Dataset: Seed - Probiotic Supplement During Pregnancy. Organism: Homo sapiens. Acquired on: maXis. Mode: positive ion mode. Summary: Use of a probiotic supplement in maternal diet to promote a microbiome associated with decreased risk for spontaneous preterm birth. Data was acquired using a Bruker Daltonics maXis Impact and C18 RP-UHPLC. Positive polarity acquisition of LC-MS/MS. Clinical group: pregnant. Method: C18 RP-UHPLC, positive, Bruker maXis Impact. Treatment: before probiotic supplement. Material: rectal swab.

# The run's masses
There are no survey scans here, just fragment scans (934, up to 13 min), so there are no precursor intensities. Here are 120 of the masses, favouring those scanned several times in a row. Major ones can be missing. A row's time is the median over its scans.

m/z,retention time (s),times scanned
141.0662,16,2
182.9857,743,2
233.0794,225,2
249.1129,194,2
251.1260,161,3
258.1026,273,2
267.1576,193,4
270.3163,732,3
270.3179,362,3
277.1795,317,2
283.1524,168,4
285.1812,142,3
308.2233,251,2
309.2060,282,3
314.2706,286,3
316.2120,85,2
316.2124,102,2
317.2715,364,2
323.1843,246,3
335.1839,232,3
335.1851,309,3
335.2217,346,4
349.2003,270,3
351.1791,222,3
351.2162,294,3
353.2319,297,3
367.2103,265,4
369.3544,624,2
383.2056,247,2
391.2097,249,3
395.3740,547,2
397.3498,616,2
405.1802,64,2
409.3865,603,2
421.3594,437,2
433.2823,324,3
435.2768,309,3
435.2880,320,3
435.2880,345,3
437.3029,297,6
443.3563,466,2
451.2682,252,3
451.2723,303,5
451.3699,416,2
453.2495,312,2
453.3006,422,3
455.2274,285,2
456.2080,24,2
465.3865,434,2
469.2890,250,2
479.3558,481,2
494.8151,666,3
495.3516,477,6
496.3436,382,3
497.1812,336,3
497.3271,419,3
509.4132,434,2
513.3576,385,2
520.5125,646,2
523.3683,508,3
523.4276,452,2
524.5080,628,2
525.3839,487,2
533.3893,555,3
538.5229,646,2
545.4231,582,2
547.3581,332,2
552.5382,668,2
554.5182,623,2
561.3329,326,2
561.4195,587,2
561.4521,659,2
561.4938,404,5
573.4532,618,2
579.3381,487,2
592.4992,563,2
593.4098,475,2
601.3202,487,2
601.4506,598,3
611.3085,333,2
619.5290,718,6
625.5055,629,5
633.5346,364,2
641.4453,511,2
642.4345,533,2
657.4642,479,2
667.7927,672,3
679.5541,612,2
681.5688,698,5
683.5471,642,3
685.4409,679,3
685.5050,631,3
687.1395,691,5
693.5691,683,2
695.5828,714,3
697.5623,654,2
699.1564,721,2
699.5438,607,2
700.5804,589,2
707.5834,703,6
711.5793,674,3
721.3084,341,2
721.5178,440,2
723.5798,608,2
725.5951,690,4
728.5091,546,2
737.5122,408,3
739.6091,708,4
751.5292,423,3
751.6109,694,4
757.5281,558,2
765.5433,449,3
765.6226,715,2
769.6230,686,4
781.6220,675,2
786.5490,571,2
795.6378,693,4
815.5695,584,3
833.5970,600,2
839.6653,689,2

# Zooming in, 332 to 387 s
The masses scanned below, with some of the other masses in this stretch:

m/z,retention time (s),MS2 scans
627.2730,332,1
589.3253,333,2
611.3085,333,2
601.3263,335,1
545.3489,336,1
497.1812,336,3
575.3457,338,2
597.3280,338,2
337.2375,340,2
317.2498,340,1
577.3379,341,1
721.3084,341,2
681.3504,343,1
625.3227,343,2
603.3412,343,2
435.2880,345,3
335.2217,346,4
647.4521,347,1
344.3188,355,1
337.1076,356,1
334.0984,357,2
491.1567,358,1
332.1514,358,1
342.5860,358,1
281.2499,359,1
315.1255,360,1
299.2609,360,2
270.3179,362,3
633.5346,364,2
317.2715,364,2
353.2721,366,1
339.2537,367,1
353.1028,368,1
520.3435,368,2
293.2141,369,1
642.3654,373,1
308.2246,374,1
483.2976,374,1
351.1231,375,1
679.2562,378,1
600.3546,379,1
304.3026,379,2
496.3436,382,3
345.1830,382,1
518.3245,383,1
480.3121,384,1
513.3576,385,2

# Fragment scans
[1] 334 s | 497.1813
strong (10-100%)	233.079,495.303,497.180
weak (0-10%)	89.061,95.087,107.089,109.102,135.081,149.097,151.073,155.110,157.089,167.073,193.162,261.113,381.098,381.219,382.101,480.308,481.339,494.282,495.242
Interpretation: Composition C25H30NaO9+; not identified further. A better scan would help confirm this.

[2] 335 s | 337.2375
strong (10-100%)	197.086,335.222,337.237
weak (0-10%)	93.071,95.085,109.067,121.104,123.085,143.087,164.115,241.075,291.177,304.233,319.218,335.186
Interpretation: By mass alone: 121.104 C9H13+, 109.067 C7H9O+, 93.071 C7H9+.

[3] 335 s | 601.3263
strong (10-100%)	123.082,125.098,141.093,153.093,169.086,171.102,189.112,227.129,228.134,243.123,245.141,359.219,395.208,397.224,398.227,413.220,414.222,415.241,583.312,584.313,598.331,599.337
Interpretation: Best ion formula, uncertain: C30H49O12+. Confidence 0.58.
Annotated peaks: 123.082 = C8H11O+; 125.098 = C8H13O+; 141.093 = C8H13O2+; 153.093 = C9H13O2+; 169.086 = C9H13O3+; 171.102 = C9H15O3+; 189.112 = C9H17O4+; 227.129 = C12H19O4+; 243.123 = C12H19O5+; 245.141 = C12H21O5+; 395.208 = C21H31O7+; 397.224 = C21H33O7+; 413.220 = C21H33O8+; 583.312 = C30H47O11+

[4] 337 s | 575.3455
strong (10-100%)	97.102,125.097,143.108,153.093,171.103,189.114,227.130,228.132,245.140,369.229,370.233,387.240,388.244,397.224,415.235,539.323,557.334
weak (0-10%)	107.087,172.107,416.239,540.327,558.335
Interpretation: Best ion formula, uncertain: C29H51O11+.
Annotated peaks: 97.102 = C7H13+; 107.087 = C8H11+; 125.097 = C8H13O+; 143.108 = C8H15O2+; 153.093 = C9H13O2+; 171.103 = C9H15O3+; 189.114 = C9H17O4+; 227.130 = C12H19O4+; 245.140 = C12H21O5+; 369.229 = C20H33O6+; 387.240 = C20H35O7+; 397.224 = C21H33O7+; 415.235 = C21H35O8+; 539.323 = C29H47O9+; 557.334 = C29H49O10+

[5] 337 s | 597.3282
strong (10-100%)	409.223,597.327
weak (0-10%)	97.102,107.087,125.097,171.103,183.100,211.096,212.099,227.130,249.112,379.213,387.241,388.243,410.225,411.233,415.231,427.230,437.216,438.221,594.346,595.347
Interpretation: Best ion formula, uncertain: C29H50NaO11+.
Annotated peaks: 97.102 = C7H13+; 125.097 = C8H13O+; 171.103 = C9H15O3+; 183.100 = C8H16NaO3+; 211.096 = C9H16NaO4+; 227.130 = C12H19O4+; 437.216 = C21H34NaO8+; 597.327 = C29H50NaO11+ precursor

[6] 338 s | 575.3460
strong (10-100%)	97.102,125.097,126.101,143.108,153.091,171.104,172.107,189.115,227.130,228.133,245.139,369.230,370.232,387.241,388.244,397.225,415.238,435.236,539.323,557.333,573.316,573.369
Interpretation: Best ion formula, uncertain: C29H51O11+.
Annotated peaks: 97.102 = C7H13+; 125.097 = C8H13O+; 143.108 = C8H15O2+; 153.091 = C9H13O2+; 171.104 = C9H15O3+; 189.115 = C9H17O4+; 227.130 = C12H19O4+; 245.139 = C12H21O5+; 369.230 = C20H33O6+; 387.241 = C20H35O7+; 397.225 = C21H33O7+; 415.238 = C21H35O8+; 539.323 = C29H47O9+; 557.333 = C29H49O10+

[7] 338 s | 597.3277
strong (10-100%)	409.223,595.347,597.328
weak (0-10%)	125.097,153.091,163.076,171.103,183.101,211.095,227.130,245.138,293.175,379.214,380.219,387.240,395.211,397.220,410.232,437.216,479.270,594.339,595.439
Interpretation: Best ion formula, uncertain: C29H50NaO11+.
Annotated peaks: 125.097 = C8H13O+; 171.103 = C9H15O3+; 183.101 = C8H16NaO3+; 211.095 = C9H16NaO4+; 227.130 = C12H19O4+; 397.220 = C19H34NaO7+; 437.216 = C21H34NaO8+; 597.328 = C29H50NaO11+ precursor

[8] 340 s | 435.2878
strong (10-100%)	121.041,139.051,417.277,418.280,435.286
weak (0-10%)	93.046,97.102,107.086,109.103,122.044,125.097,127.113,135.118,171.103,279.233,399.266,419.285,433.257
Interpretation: Precursor loses H2O to 417.277. By mass alone: 97.102 C7H13+.

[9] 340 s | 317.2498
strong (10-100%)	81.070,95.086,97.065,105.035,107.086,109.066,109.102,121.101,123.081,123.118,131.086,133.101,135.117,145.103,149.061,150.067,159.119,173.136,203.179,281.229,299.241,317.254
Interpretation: C21H33O2+; most likely C21H32O2 as [M+H]+. No structure assigned. Confidence 0.96.
Annotated peaks: 81.070 = C6H9+; 95.086 = C7H11+; 97.065 = C6H9O+; 105.035 = C7H5O+; 107.086 = C8H11+; 109.066 = C7H9O+; 109.102 = C8H13+; 121.101 = C9H13+; 123.081 = C8H11O+; 123.118 = C9H15+; 131.086 = C10H11+; 133.101 = C10H13+; 135.117 = C10H15+; 145.103 = C11H13+; 149.061 = C9H9O2+; 159.119 = C12H15+; 173.136 = C13H17+; 281.229 = C21H29+; 299.241 = C21H31O+; 317.254 = C21H33O2+ precursor
Ranked candidates for C21H32O2 [M+H]+: 20-hydroxypregn-4-en-3-one, CC(O)C1CCC2C3CCC4=CC(=O)CCC4(C)C3CCC12C (0.34); Calusterone, CC1CC2=CC(=O)CCC2(C)C2CCC3(C)C(CCC3(C)O)C12 (0.08); C=C1CCC(O)CC1=CC=C1CCCC2(C)C1CCC2C(C)O (0.07); CC1CC2=CC(=O)CCC2(C)C2CCC3(C)C(O)CCC3C12C (0.07); Ethyltestosterone, CCC1(O)CCC2C3CCC4=CC(=O)CCC4(C)C3CCC21C (0.04); something else (0.40)

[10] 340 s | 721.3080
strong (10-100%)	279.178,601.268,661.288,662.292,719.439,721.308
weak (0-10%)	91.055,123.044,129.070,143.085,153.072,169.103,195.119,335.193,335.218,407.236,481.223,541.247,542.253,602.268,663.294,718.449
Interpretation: Precursor loses C2H4O2 to 661.288, C6H12O6 to 541.247.

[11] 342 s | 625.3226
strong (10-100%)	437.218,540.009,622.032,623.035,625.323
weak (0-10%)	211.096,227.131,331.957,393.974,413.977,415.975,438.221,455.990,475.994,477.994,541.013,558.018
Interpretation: Composition C30H50NaO12+; not identified further. Another ion of the same compound would help confirm this. Some main peaks are unassigned, so the spectrum may be mixed.

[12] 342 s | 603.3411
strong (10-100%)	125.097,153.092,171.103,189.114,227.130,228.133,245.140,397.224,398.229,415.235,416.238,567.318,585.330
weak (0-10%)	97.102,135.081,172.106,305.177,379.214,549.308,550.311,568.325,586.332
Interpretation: Best ion formula, uncertain: C30H51O12+.
Annotated peaks: 97.102 = C7H13+; 125.097 = C8H13O+; 153.092 = C9H13O2+; 171.103 = C9H15O3+; 189.114 = C9H17O4+; 227.130 = C12H19O4+; 245.140 = C12H21O5+; 379.214 = C21H31O6+; 397.224 = C21H33O7+; 415.235 = C21H35O8+; 549.308 = C30H45O9+; 567.318 = C30H47O10+; 585.330 = C30H49O11+

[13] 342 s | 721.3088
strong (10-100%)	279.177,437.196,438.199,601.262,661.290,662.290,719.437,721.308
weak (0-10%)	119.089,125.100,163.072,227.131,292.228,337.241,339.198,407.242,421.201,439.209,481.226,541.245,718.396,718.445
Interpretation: Best ion formula, uncertain: C34H50NaO15+. Confidence 0.51.
Annotated peaks: 437.196 = C24H30NaO6+; 439.209 = C24H32NaO6+; 541.245 = C28H38NaO9+; 601.262 = C30H42NaO11+; 721.308 = C34H50NaO15+ precursor

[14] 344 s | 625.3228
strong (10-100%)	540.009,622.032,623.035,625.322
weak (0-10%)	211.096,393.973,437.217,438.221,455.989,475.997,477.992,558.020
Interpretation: Composition C30H50NaO12+; not identified further. Another ion of the same compound would help confirm this. Some main peaks are unassigned, so the spectrum may be mixed.

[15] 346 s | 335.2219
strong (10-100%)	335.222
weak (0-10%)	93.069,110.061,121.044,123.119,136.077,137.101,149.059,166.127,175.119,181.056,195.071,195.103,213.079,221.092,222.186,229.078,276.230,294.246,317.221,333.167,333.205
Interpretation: Best ion formula, uncertain: C18H32NaO4+. A better scan would help confirm this.

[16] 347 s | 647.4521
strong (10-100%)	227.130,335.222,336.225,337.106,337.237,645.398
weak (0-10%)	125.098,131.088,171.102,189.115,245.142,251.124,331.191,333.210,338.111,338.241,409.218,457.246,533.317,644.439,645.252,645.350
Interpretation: Composition C36H64NaO8+; not identified further. Confidence 0.98.
Annotated peaks: 171.102 = C9H15O3+; 227.130 = C12H19O4+; 245.142 = C12H21O5+

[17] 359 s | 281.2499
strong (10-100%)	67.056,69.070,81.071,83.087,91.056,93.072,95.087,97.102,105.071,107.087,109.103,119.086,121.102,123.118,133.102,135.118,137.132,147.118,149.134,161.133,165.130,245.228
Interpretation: Composition C18H33O2+; not identified further. Confidence 1.00. Class: Fatty Acyls.
Annotated peaks: 67.056 = C5H7+; 69.070 = C5H9+; 81.071 = C6H9+; 83.087 = C6H11+; 91.056 = C7H7+; 93.072 = C7H9+; 95.087 = C7H11+; 97.102 = C7H13+; 105.071 = C8H9+; 107.087 = C8H11+; 109.103 = C8H13+; 119.086 = C9H11+; 121.102 = C9H13+; 123.118 = C9H15+; 133.102 = C10H13+; 135.118 = C10H15+; 137.132 = C10H17+; 147.118 = C11H15+; 149.134 = C11H17+; 165.130 = C11H17O+; 245.228 = C18H29+

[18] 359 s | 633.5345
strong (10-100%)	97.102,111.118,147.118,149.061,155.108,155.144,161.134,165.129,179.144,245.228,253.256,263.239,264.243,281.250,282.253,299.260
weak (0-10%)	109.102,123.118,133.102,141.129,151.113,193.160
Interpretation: Composition C36H73O8+; not identified further. Confidence 0.99. Class: Fatty Acyls.
Annotated peaks: 97.102 = C7H13+; 109.102 = C8H13+; 111.118 = C8H15+; 123.118 = C9H15+; 133.102 = C10H13+; 141.129 = C9H17O+; 147.118 = C11H15+; 149.061 = C9H9O2+; 151.113 = C10H15O+; 155.108 = C9H15O2+; 155.144 = C10H19O+; 161.134 = C12H17+; 165.129 = C11H17O+; 179.144 = C12H19O+; 193.160 = C13H21O+; 245.228 = C18H29+; 253.256 = C17H33O+; 263.239 = C18H31O+; 281.250 = C18H33O2+; 299.260 = C18H35O3+

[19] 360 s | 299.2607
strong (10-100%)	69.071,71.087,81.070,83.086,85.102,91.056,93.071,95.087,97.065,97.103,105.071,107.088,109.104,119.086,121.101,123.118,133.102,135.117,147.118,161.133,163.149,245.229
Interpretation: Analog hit: FA 18:2 | [M+H]+ | delta +18.0106 | +H2O. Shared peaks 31, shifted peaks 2. Ion formula C18H35O3+. The formula is firmer than the structure.
Annotated peaks: 69.071 = C5H9+; 71.087 = C5H11+; 81.070 = C6H9+; 83.086 = C6H11+; 85.102 = C6H13+; 91.056 = C7H7+; 93.071 = C7H9+; 95.087 = C7H11+; 97.065 = C6H9O+; 97.103 = C7H13+; 105.071 = C8H9+; 107.088 = C8H11+; 109.104 = C8H13+; 119.086 = C9H11+; 121.101 = C9H13+; 123.118 = C9H15+; 133.102 = C10H13+; 135.117 = C10H15+; 147.118 = C11H15+; 161.133 = C12H17+; 163.149 = C12H19+; 245.229 = C18H29+

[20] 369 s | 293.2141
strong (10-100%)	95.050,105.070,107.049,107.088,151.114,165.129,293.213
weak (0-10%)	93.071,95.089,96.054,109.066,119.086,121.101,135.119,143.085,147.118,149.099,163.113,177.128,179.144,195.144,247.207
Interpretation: Composition C18H29O3+; not identified further. Confidence 0.99. Class: Fatty Acyls.
Annotated peaks: 93.071 = C7H9+; 95.050 = C6H7O+; 105.070 = C8H9+; 107.049 = C7H7O+; 107.088 = C8H11+; 109.066 = C7H9O+; 119.086 = C9H11+; 121.101 = C9H13+; 135.119 = C10H15+; 143.085 = C11H11+; 147.118 = C11H15+; 151.114 = C10H15O+; 163.113 = C11H15O+; 165.129 = C11H17O+; 177.128 = C12H17O+; 179.144 = C12H19O+; 247.207 = C17H27O+; 293.213 = C18H29O3+ precursor

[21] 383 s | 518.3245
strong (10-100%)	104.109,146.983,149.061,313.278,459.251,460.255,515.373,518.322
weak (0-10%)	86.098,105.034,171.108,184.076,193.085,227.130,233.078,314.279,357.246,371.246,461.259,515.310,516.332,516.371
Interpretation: [M+Na]+ of LPC 16:0, C24H50NO7P. Confidence 0.91.
Annotated peaks: 86.098 = C5H12N+; 104.109 = C5H14NO+; 146.983 = C2H5NaO4P+; 149.061 = C9H9O2+; 313.278 = C19H37O3+; 459.251 = C21H41NaO7P+; 518.322 = C24H50NNaO7P+ precursor

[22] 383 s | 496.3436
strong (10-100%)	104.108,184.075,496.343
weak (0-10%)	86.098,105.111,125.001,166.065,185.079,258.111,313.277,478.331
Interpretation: Elutes with scan 21, and the two masses fit one molecule, C24H50NO7P, as [M+Na]+ there and [M+H]+ here. Level 3: LPC 16:0 | C24H50NO7P | [M+H]+. Branching and the place of the chain on the backbone are not determined.
Annotated peaks: 86.098 = C5H12N+; 104.108 = C5H14NO+; 125.001 = C2H6O4P+; 184.075 = C5H15NO4P+; 313.277 = C19H37O3+; 496.343 = C24H51NO7P+ precursor

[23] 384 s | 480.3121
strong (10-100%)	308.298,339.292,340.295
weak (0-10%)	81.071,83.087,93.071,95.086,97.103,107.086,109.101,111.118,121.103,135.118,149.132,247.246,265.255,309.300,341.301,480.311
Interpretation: Lipid: LPE 18:1 (C23H46NO7P, [M+H]+).
Annotated peaks: 83.087 = C6H11+; 95.086 = C7H11+; 109.101 = C8H13+; 121.103 = C9H13+; 135.118 = C10H15+; 308.298 = C20H38NO+; 339.292 = C21H39O3+; 480.311 = C23H47NO7P+ precursor

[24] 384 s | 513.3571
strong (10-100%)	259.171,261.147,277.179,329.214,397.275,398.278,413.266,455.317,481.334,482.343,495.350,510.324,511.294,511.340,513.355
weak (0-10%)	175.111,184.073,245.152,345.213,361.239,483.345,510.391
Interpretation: Precursor loses H2O to 495.350, CH4O to 481.334. Candidate ion formulas, none certain: C27H49N2O7+ 0.40; C30H50NaO5+ 0.12.

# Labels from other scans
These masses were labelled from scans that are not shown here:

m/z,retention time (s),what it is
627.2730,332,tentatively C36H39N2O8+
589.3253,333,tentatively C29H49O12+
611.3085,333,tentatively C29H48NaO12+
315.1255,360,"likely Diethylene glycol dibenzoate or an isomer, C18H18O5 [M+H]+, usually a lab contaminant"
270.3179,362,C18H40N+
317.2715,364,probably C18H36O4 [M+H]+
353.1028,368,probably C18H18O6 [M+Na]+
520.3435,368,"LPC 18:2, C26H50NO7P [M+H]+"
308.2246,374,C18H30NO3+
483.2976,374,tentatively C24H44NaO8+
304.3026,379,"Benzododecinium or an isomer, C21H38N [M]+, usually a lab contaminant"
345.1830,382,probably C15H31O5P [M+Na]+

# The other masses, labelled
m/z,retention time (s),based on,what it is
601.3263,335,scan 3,tentatively C30H49O12+
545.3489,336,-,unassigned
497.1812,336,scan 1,probably C25H30NaO9+
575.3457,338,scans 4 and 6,tentatively C29H51O11+
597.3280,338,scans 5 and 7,tentatively C29H50NaO11+
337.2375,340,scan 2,unassigned
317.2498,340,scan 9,probably C21H32O2 [M+H]+
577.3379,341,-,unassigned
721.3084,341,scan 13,tentatively C34H50NaO15+
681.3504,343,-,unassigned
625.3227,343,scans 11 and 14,probably C30H50NaO12+ (the spectrum may be mixed)
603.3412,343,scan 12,tentatively C30H51O12+
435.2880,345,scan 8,unassigned
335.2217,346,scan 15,tentatively C18H32NaO4+
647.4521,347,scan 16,C36H64NaO8+
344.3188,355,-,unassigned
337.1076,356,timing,"probably [M+Na]+ of the molecule that gives 315.1255 (likely Diethylene glycol dibenzoate or an isomer), usually a lab contaminant"
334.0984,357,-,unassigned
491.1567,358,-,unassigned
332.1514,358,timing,"probably [M+NH4]+ of the molecule that gives 315.1255 (likely Diethylene glycol dibenzoate or an isomer), usually a lab contaminant"
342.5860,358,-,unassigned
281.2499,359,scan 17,C18H33O2+
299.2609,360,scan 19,C18H35O3+
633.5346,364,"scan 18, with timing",probably [2M+H]+ of the molecule that gives 317.2715 (C18H36O4)
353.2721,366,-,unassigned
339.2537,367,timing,probably [M+Na]+ of the molecule that gives 317.2715 (C18H36O4)
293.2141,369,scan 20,C18H29O3+
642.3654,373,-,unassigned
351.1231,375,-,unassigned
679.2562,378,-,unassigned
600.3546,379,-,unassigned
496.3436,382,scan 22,"LPC 16:0, C24H50NO7P [M+H]+"
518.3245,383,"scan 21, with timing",probably [M+Na]+ of the molecule that gives 496.3436 (LPC 16:0)
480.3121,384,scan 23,"LPE 18:1, C23H46NO7P [M+H]+"
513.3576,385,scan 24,unassigned

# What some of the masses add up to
- At 360 s, 3 masses probably come from one molecule, likely Diethylene glycol dibenzoate or an isomer (C18H18O5), usually a lab contaminant: 315.1255 [M+H]+, 337.1076 [M+Na]+ and 332.1514 [M+NH4]+.
- At 364 s, 3 masses probably come from one molecule, C18H36O4: 317.2715 [M+H]+, 339.2537 [M+Na]+ and 633.5346 [2M+H]+.
- At 382 s, 2 masses probably come from one molecule, LPC 16:0 (C24H50NO7P): 496.3436 [M+H]+ and 518.3245 [M+Na]+.